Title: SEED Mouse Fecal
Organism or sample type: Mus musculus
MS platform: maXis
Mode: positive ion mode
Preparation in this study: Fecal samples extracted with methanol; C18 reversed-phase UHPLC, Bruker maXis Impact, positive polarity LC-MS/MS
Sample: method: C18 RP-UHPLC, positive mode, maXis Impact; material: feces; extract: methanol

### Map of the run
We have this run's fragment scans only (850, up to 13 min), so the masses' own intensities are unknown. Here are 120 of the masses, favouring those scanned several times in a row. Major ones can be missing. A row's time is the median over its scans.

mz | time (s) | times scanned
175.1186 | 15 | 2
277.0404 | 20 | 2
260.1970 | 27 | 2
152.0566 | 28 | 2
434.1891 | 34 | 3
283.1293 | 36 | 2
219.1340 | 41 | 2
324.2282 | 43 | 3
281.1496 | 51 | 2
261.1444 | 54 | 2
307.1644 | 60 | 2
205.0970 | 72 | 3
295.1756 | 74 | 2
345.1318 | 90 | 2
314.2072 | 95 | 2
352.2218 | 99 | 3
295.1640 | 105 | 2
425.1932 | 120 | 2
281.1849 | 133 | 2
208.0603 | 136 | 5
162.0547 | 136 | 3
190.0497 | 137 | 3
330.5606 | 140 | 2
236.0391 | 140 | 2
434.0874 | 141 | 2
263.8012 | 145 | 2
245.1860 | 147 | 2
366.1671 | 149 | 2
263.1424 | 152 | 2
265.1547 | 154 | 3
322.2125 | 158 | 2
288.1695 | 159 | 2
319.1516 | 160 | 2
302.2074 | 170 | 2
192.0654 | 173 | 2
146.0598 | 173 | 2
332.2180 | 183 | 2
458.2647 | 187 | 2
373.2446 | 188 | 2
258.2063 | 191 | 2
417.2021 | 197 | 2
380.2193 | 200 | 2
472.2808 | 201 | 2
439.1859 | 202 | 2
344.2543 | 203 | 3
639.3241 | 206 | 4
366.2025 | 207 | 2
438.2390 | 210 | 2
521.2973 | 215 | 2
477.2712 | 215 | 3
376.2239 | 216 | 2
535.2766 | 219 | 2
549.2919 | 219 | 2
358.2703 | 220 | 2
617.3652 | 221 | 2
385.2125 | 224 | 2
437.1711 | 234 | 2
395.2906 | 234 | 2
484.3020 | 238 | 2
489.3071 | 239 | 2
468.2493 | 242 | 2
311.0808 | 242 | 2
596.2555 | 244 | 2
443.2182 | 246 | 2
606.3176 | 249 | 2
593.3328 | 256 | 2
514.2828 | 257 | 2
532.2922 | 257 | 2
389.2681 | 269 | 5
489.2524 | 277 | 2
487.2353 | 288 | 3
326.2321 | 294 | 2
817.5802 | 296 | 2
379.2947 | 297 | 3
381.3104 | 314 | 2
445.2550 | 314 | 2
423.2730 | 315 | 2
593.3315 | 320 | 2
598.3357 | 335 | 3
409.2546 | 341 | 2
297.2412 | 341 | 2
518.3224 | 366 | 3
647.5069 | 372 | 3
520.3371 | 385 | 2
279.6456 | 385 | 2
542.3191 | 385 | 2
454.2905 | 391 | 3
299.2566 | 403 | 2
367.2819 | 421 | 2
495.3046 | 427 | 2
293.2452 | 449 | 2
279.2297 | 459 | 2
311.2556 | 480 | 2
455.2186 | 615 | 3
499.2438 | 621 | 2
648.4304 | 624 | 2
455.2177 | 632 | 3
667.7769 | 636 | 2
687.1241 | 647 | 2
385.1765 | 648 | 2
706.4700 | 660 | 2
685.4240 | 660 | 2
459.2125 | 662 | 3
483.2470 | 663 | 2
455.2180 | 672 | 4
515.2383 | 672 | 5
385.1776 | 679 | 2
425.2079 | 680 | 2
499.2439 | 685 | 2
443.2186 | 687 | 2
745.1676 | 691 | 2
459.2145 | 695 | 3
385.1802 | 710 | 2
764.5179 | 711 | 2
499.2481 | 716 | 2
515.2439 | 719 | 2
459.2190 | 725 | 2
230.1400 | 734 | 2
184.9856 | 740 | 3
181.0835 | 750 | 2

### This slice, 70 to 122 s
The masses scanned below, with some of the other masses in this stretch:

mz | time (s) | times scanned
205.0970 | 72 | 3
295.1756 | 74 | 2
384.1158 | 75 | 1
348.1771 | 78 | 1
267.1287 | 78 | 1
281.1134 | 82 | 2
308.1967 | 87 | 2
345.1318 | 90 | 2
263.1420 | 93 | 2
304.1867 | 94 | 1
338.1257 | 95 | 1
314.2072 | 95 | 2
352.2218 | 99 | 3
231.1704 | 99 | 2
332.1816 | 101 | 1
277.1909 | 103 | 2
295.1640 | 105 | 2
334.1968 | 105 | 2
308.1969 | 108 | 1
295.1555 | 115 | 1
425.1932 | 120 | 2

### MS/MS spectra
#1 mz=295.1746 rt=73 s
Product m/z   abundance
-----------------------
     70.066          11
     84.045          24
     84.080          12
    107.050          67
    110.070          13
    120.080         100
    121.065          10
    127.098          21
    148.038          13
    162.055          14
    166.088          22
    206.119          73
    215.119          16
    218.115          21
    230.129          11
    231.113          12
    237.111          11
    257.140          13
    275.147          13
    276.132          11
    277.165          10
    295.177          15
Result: Neutral losses: H2O to 277.165. Tentative formulas, best first: C14H23N4O3+, score 0.66. If right, neutral C14H22N4O3, [M+H]+. Under C14H23N4O3+: peaks explained: 277.165 C14H21N4O2+, 231.113 C13H15N2O2+, 230.129 C13H16N3O+, 215.119 C13H15N2O+, 206.119 C12H16NO2+, 162.055 C9H8NO2+, 148.038 C8H6NO2+, 127.098 C5H11N4+, 121.065 C8H9O+, 110.070 C5H8N3+, 107.050 C7H7O+, 84.080 C5H10N+, 84.045 C4H6NO+, 70.066 C4H8N+. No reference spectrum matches.

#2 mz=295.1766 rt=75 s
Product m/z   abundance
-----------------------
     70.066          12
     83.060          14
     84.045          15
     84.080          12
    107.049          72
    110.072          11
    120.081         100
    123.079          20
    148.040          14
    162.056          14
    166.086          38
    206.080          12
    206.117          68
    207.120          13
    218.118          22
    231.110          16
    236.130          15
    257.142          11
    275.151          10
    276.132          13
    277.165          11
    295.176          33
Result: Neutral losses: H2O to 277.165. Small ions: 84.080 C5H10N+, 84.045 C4H6NO+, 83.060 C4H7N2+, 70.066 C4H8N+. Tentative formulas, best first: C14H23N4O3+, score 0.29. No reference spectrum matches.

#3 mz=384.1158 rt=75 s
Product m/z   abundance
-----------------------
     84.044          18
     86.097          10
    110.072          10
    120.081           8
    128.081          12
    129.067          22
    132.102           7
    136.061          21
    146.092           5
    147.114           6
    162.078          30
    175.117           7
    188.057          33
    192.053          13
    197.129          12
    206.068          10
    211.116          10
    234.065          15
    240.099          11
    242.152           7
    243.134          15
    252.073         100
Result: Tentatively S-N6-succinyladenosine, O=C(O)CC(Nc1ncnc2c1ncn2C1OC(CO)C(O)C1O)C(=O)O (C14H17N5O8, [M+H]+).
Peak assignments:
- m/z 252.073 C9H10N5O4+
- m/z 211.116 C9H15N4O2+
- m/z 188.057 C8H6N5O+
- m/z 162.078 C7H8N5+
- m/z 146.092 C5H12N3O2+
- m/z 132.102 C6H14NO2+
- m/z 129.067 C5H9N2O2+
- m/z 128.081 C5H10N3O+
- m/z 110.072 C5H8N3+
- m/z 86.097 C5H12N+
- m/z 84.044 C4H6NO+
Ranked candidates for C14H17N5O8 [M+H]+:
- 0.67 S-N6-succinyladenosine, O=C(O)CC(Nc1ncnc2c1ncn2C1OC(CO)C(O)C1O)C(=O)O
- 0.33 not listed

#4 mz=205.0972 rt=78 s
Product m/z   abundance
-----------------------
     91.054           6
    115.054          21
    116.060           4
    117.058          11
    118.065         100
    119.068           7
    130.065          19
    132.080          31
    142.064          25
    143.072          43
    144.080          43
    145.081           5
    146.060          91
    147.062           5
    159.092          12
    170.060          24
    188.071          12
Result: [M+H]+, C11H12N2O2, NC(Cc1c[nH]c2ccccc12)C(=O)O, Tryptophan [level 2] Stereochemistry is not determined.
Peak assignments:
- m/z 188.071 C11H10NO2+ (NH3 lost)
- m/z 170.060 C11H8NO+ (H2O + NH3 lost)
- m/z 159.092 C10H11N2+ tryptophan immonium
- m/z 146.060 C9H8NO+ (C2H5NO lost)
- m/z 144.080 C10H10N+ (CH3NO2 lost)
- m/z 142.064 C10H8N+ (CH5NO2 lost)
- m/z 132.080 C9H10N+ (C2H3NO2 lost)
- m/z 130.065 C9H8N+ indolylmethyl (quinolinium)
- m/z 118.065 C8H8N+ (C3H5NO2 lost)
- m/z 115.054 C9H7+ (C2H6N2O2 lost)
- m/z 91.054 C7H7+

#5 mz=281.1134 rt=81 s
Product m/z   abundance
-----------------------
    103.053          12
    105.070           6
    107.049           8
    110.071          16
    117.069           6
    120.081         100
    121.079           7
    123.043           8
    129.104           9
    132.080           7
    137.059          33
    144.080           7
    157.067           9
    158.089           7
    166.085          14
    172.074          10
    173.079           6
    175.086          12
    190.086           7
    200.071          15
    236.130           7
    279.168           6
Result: [M+H]+ of C13H16N2O5; probably Asp-Phe, NC(CC(=O)O)C(=O)NC(Cc1ccccc1)C(=O)O or a near isomer.
Peak assignments:
- m/z 200.071 C12H10NO2+
- m/z 190.086 C11H12NO2+ (C2H5NO3 lost)
- m/z 175.086 C10H11N2O+
- m/z 173.079 C8H13O4+
- m/z 172.074 C11H10NO+
- m/z 166.085 C9H12NO2+
- m/z 144.080 C10H10N+
- m/z 137.059 C8H9O2+
- m/z 132.080 C9H10N+
- m/z 123.043 C7H7O2+
- m/z 117.069 C9H9+
- m/z 107.049 C7H7O+
- m/z 105.070 C8H9+
- m/z 103.053 C8H7+

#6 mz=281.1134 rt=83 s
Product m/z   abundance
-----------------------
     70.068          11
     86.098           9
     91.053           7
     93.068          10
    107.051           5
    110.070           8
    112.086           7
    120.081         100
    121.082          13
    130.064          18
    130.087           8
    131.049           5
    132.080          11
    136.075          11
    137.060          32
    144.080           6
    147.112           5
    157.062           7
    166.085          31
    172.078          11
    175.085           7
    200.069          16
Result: Ion C13H17N2O5+, likely [M+H]+ of C13H16N2O5; structure open.
Peak assignments:
- m/z 200.069 C12H10NO2+
- m/z 175.085 C10H11N2O+
- m/z 166.085 C9H12NO2+
- m/z 144.080 C10H10N+
- m/z 137.060 C8H9O2+
- m/z 136.075 C8H10NO+
- m/z 132.080 C9H10N+
- m/z 131.049 C9H7O+
- m/z 130.087 C6H12NO2+
- m/z 130.064 C9H8N+
- m/z 93.068 C7H9+
- m/z 91.053 C7H7+
Ranked candidates for C13H16N2O5 [M+H]+:
- 0.28 Asp-Phe, NC(CC(=O)O)C(=O)NC(Cc1ccccc1)C(=O)O
- 0.11 H-phe-asp-oh, NC(Cc1ccccc1)C(=O)NC(CC(=O)O)C(=O)O
- 0.61 not listed

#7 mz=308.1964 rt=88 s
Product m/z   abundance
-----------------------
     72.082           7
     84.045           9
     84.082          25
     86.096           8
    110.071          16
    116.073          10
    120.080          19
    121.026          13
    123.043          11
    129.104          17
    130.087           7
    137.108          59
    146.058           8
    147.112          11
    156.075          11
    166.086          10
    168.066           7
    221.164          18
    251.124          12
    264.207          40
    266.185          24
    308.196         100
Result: Ion formula probably C16H26N3O3+.
Peak assignments:
- m/z 308.196 C16H26N3O3+ precursor
- m/z 266.185 C14H24N3O2+ (C2H2O lost)
- m/z 264.207 C15H26N3O+ (CO2 lost)
- m/z 221.164 C13H21N2O+ (C3H5NO2 lost)
- m/z 168.066 C8H10NO3+
- m/z 166.086 C9H12NO2+
- m/z 156.075 C6H10N3O2+
- m/z 147.112 C6H15N2O2+
- m/z 146.058 C9H8NO+
- m/z 137.108 C8H13N2+
- m/z 130.087 C6H12NO2+
- m/z 123.043 C7H7O2+
- m/z 110.071 C5H8N3+
- m/z 86.096 C5H12N+
- m/z 84.082 C5H10N+
- m/z 84.045 C4H6NO+
- m/z 72.082 C4H10N+

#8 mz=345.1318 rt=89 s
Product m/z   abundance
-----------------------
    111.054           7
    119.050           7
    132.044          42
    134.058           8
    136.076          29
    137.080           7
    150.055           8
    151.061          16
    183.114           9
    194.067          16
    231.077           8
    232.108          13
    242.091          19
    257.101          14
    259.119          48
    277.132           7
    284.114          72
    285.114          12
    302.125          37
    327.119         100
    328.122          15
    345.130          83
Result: Neutral losses: H2O to 327.119, HNCO to 302.125. Tentative formulas, best first: C18H18N4NaO2+, score 0.18. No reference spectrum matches.

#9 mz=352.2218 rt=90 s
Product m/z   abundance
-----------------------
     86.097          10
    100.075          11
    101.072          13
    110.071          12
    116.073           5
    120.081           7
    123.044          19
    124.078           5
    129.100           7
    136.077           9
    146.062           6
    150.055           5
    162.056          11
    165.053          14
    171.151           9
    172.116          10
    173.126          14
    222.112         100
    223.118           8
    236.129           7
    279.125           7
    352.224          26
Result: Ion C18H30N3O4+, likely [M+H]+ of C18H29N3O4; structure open.
Peak assignments:
- m/z 352.224 C18H30N3O4+ precursor
- m/z 236.129 C13H18NO3+
- m/z 222.112 C12H16NO3+
- m/z 150.055 C8H8NO2+
- m/z 136.077 C8H10NO+
- m/z 129.100 C6H13N2O+
- m/z 123.044 C7H7O2+
- m/z 110.071 C5H8N3+
- m/z 100.075 C5H10NO+
- m/z 86.097 C5H12N+
Ranked candidates for C18H29N3O4 [M+H]+:
- 0.20 CC(=O)NCCCCNCCCNC(=O)CCc1ccc(O)c(O)c1 (in silico)
- 0.80 not listed

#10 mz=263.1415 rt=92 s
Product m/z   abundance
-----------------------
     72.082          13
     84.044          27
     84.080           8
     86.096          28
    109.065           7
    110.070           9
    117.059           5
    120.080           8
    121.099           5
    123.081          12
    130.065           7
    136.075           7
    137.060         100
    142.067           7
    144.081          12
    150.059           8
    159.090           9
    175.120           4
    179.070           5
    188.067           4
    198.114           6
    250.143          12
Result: Ion C11H23N2O3S+, likely [M+H]+ of C11H22N2O3S; structure open. This scan alone may not settle the call.
Peak assignments:
- m/z 159.090 C10H11N2+
- m/z 150.059 C5H12NO2S+
- m/z 144.081 C10H10N+
- m/z 142.067 C7H12NS+
- m/z 137.060 C8H9O2+
- m/z 136.075 C8H10NO+
- m/z 130.065 C9H8N+
- m/z 123.081 C8H11O+
- m/z 121.099 C9H13+
- m/z 109.065 C7H9O+
- m/z 86.096 C5H12N+
- m/z 84.080 C5H10N+
- m/z 84.044 C4H6NO+
- m/z 72.082 C4H10N+

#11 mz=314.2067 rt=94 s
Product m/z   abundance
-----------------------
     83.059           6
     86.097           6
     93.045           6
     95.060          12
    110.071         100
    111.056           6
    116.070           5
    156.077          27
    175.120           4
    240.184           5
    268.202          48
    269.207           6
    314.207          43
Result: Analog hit: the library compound | CCCCCCCCC(=O)NC(Cc1c[nH]cn1)C(=O)O | [M+H]+ | delta +18.0106 | +H2O. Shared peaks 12, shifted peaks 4. Ion formula C15H28N3O4+. Probably water added: a hydrated form, or a less dehydrated ion of the same compound; the site is not known. The scaffold is a hypothesis.
Peak assignments:
- m/z 314.207 C15H28N3O4+ precursor
- m/z 268.202 C14H26N3O2+ (CH2O2 lost)
- m/z 156.077 C6H10N3O2+
- m/z 116.070 C5H10NO2+
- m/z 111.056 C5H7N2O+
- m/z 110.071 C5H8N3+
- m/z 95.060 C5H7N2+
- m/z 93.045 C5H5N2+
- m/z 86.097 C5H12N+
- m/z 83.059 C4H7N2+

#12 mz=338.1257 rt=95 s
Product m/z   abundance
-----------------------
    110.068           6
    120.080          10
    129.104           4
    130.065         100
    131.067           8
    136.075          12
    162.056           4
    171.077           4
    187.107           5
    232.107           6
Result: Ion C16H20NO7+, likely [M+H]+ of C16H19NO7; structure open.
Peak assignments:
- m/z 136.075 C8H10NO+
- m/z 130.065 C9H8N+
Ranked candidates for C16H19NO7 [M+H]+:
- 0.27 1-DL-(Indole-3-acetyl)-myo-inositol, O=C(Cc1c[nH]c2ccccc12)OC1C(O)C(O)C(O)C(O)C1O
- 0.11 Iaa-glucose, O=C(Cc1c[nH]c2ccccc12)OC1OC(CO)C(O)C(O)C1O
- 0.62 not listed

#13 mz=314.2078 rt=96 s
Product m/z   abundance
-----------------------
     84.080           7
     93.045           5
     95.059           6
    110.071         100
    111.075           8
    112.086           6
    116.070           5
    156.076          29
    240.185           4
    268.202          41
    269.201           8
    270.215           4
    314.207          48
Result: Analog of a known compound (CCCCCCCCC(=O)NC(Cc1c[nH]cn1)C(=O)O); mass difference +18.0106, +H2O. (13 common, 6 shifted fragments) That gives C15H28N3O4+. Reads as water added: a hydrated form, or a less dehydrated ion of the same compound. The link is tentative.
Peak assignments:
- m/z 314.207 C15H28N3O4+ precursor
- m/z 270.215 C14H28N3O2+ (CO2 lost)
- m/z 268.202 C14H26N3O2+ (CH2O2 lost)
- m/z 156.076 C6H10N3O2+
- m/z 116.070 C5H10NO2+
- m/z 112.086 C5H10N3+
- m/z 110.071 C5H8N3+
- m/z 95.059 C5H7N2+
- m/z 93.045 C5H5N2+
- m/z 84.080 C5H10N+

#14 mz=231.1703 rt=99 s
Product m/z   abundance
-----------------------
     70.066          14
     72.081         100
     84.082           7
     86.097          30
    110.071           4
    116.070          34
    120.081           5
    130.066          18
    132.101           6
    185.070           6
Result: Ion C11H23N2O3+, likely [M+H]+ of C11H22N2O3; structure open.
Peak assignments:
- m/z 132.101 C6H14NO2+ (C5H9NO lost)
- m/z 116.070 C5H10NO2+
- m/z 86.097 C5H12N+
- m/z 84.082 C5H10N+
- m/z 72.081 C4H10N+
- m/z 70.066 C4H8N+

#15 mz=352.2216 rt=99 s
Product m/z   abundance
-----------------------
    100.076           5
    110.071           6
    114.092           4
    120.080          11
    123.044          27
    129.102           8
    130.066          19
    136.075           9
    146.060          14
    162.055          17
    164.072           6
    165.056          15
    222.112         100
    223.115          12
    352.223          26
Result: Ion C18H30N3O4+, likely [M+H]+ of C18H29N3O4; structure open.
Peak assignments:
- m/z 352.223 C18H30N3O4+ precursor
- m/z 222.112 C12H16NO3+
- m/z 162.055 C9H8NO2+
- m/z 146.060 C9H8NO+
- m/z 136.075 C8H10NO+
- m/z 130.066 C9H8N+
- m/z 129.102 C6H13N2O+
- m/z 123.044 C7H7O2+
- m/z 114.092 C6H12NO+
- m/z 110.071 C5H8N3+
- m/z 100.076 C5H10NO+
Ranked candidates for C18H29N3O4 [M+H]+:
- 0.14 CC(=O)NCCCCNCCCNC(=O)CCc1ccc(O)c(O)c1 (in silico)
- 0.06 CC(=O)NCCCNCCCCNC(=O)CCc1ccc(O)c(O)c1 (in silico)
- 0.80 not listed

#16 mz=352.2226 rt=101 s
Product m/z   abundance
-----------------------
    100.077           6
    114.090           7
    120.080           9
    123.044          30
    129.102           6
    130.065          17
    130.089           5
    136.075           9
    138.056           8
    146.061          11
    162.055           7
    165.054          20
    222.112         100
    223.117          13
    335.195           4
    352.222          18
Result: Ion C18H30N3O4+, likely [M+H]+ of C18H29N3O4; structure open.
Peak assignments:
- m/z 352.222 C18H30N3O4+ precursor
- m/z 335.195 C18H27N2O4+ (NH3 lost)
- m/z 222.112 C12H16NO3+
- m/z 165.054 C9H9O3+
- m/z 162.055 C9H8NO2+
- m/z 146.061 C9H8NO+
- m/z 138.056 C7H8NO2+
- m/z 136.075 C8H10NO+
- m/z 130.065 C9H8N+
- m/z 129.102 C6H13N2O+
- m/z 123.044 C7H7O2+
- m/z 114.090 C6H12NO+
- m/z 100.077 C5H10NO+
Ranked candidates for C18H29N3O4 [M+H]+:
- 0.14 CC(=O)NCCCCNCCCNC(=O)CCc1ccc(O)c(O)c1 (in silico)
- 0.06 CC(=O)NCCCNCCCCNC(=O)CCc1ccc(O)c(O)c1 (in silico)
- 0.80 not listed

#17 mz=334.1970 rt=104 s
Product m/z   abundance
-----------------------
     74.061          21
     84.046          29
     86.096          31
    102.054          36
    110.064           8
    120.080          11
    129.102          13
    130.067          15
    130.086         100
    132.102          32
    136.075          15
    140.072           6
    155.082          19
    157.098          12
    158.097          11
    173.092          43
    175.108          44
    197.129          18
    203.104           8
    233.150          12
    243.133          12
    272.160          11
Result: Neutral losses: C3H9NO2 to 243.133. Small ions: 102.054 C4H8NO2+, 86.096 C5H12N+, 74.061 C3H8NO+. Commonly read as 86.096 (leucine or isoleucine immonium), though other structures fit. Tentative formulas, best first: C14H28N3O6+, score 0.26. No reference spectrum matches.

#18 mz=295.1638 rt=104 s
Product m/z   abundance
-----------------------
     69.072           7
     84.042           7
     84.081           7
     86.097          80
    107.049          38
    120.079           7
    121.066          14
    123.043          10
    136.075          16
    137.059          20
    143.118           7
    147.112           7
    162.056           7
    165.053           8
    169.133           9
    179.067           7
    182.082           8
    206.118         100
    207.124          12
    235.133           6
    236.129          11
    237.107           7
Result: Ion C15H23N2O4+, likely [M+H]+ of C15H22N2O4; structure open.
Peak assignments:
- m/z 236.129 C13H18NO3+ (C2H5NO lost)
- m/z 235.133 C14H19O3+ (CH4N2O lost)
- m/z 206.118 C12H16NO2+ (C3H7NO2 lost)
- m/z 169.133 C9H17N2O+
- m/z 165.053 C9H9O3+
- m/z 162.056 C9H8NO2+
- m/z 147.112 C6H15N2O2+
- m/z 143.118 C7H15N2O+
- m/z 137.059 C8H9O2+
- m/z 136.075 C8H10NO+
- m/z 123.043 C7H7O2+
- m/z 121.066 C8H9O+
- m/z 107.049 C7H7O+
- m/z 86.097 C5H12N+
- m/z 84.081 C5H10N+
Ranked candidates for C15H22N2O4 [M+H]+:
- 0.05 2-(6-aminohexanoylamino)-3-(4-hydroxyphenyl)propanoic acid, NCCCCCC(=O)NC(Cc1ccc(O)cc1)C(=O)O
- 0.05 H-Leu-Tyr-OH, CC(C)CC(N)C(=O)NC(Cc1ccc(O)cc1)C(=O)O
- 0.90 not listed

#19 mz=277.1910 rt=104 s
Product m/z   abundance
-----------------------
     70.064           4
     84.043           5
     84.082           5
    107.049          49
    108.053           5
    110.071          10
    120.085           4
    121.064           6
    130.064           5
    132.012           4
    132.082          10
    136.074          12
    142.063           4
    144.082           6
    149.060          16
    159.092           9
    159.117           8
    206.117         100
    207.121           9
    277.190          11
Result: Ion C16H25N2O2+, likely [M+H]+ of C16H24N2O2; structure open.
Peak assignments:
- m/z 277.190 C16H25N2O2+ precursor
- m/z 206.117 C12H16NO2+ (C4H9N lost)
- m/z 159.117 C12H15+
- m/z 159.092 C10H11N2+
- m/z 149.060 C9H9O2+
- m/z 144.082 C10H10N+
- m/z 136.074 C8H10NO+
- m/z 132.082 C9H10N+
- m/z 130.064 C9H8N+
- m/z 121.064 C8H9O+
- m/z 107.049 C7H7O+
- m/z 84.082 C5H10N+
- m/z 84.043 C4H6NO+
- m/z 70.064 C4H8N+
Ranked candidates for C16H24N2O2 [M+H]+:
- 0.21 O=C(CCc1ccc(O)cc1)NCCCN1CCCC1 (in silico)
- 0.79 not listed

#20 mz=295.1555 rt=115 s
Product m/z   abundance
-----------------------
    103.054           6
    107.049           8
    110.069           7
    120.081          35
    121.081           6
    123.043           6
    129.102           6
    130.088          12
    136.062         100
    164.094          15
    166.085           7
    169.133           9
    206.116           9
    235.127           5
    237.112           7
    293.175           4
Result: Small ions: 103.054 C8H7+. Tentative formulas, best first: C17H19N4O+, score 0.15. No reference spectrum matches.

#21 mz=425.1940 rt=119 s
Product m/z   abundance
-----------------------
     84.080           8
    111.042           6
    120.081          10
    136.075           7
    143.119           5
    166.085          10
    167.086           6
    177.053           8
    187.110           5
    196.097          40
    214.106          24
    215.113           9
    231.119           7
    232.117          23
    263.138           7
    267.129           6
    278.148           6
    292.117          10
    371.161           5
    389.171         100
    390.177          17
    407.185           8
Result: Ion C20H29N2O8+, likely [M+H]+ of C20H28N2O8; structure open.
Peak assignments:
- m/z 389.171 C20H25N2O6+ (2 H2O lost)
- m/z 371.161 C20H23N2O5+ (3 H2O lost)
- m/z 292.117 C15H18NO5+
- m/z 263.138 C14H19N2O3+
- m/z 232.117 C10H18NO5+
- m/z 214.106 C10H16NO4+
- m/z 196.097 C10H14NO3+
- m/z 187.110 C13H15O+
- m/z 177.053 C10H9O3+
- m/z 167.086 C13H11+
- m/z 166.085 C9H12NO2+
- m/z 143.119 C7H15N2O+
- m/z 136.075 C8H10NO+
- m/z 84.080 C5H10N+
Ranked candidates for C20H28N2O8 [M+H]+:
- 0.18 O=C(O)C(Cc1ccccc1)NC(=O)C1CCCN1CC(=O)C(O)C(O)C(O)CO (in silico)
- 0.06 O=C(O)C(Cc1ccccc1)NC(=O)C1CCCN1CC1(O)OC(CO)C(O)C1O (in silico)
- 0.76 not listed

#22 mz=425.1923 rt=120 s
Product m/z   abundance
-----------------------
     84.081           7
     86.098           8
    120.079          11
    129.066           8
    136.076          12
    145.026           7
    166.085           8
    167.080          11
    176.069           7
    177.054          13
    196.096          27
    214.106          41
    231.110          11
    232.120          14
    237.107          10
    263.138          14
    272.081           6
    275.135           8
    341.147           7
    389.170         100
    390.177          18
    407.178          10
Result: Ion C20H29N2O8+, likely [M+H]+ of C20H28N2O8; structure open. Class: Carboxylic acids and derivatives.
Peak assignments:
- m/z 407.178 C20H27N2O7+ (H2O lost)
- m/z 389.170 C20H25N2O6+ (2 H2O lost)
- m/z 341.147 C19H21N2O4+
- m/z 263.138 C14H19N2O3+
- m/z 237.107 C8H17N2O6+
- m/z 231.110 C13H15N2O2+
- m/z 214.106 C10H16NO4+
- m/z 196.096 C10H14NO3+
- m/z 177.054 C10H9O3+
- m/z 176.069 C10H10NO2+
- m/z 167.080 C8H11N2O2+
- m/z 166.085 C9H12NO2+
- m/z 136.076 C8H10NO+
- m/z 129.066 C5H9N2O2+
- m/z 84.081 C5H10N+
Ranked candidates for C20H28N2O8 [M+H]+:
- 0.18 O=C(O)C(Cc1ccccc1)NC(=O)C1CCCN1CC(=O)C(O)C(O)C(O)CO (in silico)
- 0.06 O=C(O)C(Cc1ccccc1)NC(=O)C1CCCN1CC1(O)OC(CO)C(O)C1O (in silico)
- 0.76 not listed

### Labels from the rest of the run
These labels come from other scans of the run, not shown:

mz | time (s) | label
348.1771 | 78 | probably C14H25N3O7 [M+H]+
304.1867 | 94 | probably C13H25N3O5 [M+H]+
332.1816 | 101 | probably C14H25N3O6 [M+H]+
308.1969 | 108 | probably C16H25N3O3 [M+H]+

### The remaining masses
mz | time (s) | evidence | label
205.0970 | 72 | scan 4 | putatively Tryptophan, C11H12N2O2 [M+H]+
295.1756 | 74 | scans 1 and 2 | unlabelled
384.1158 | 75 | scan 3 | tentatively S-N6-succinyladenosine, C14H17N5O8 [M+H]+
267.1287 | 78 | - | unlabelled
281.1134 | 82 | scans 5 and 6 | likely Asp-Phe or an isomer, C13H16N2O5 [M+H]+
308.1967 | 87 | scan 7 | tentatively C16H26N3O3+
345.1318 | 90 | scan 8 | unlabelled
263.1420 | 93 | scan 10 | probably C11H22N2O3S [M+H]+
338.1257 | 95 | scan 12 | probably C16H19NO7 [M+H]+
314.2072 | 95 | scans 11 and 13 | C15H28N3O4+
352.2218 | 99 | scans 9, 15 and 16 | probably C18H29N3O4 [M+H]+
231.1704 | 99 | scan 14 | probably C11H22N2O3 [M+H]+
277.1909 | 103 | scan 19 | probably C16H24N2O2 [M+H]+
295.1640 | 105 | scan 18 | probably C15H22N2O4 [M+H]+
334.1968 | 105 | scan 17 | unlabelled
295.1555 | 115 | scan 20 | unlabelled
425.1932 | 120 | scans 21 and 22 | probably C20H28N2O8 [M+H]+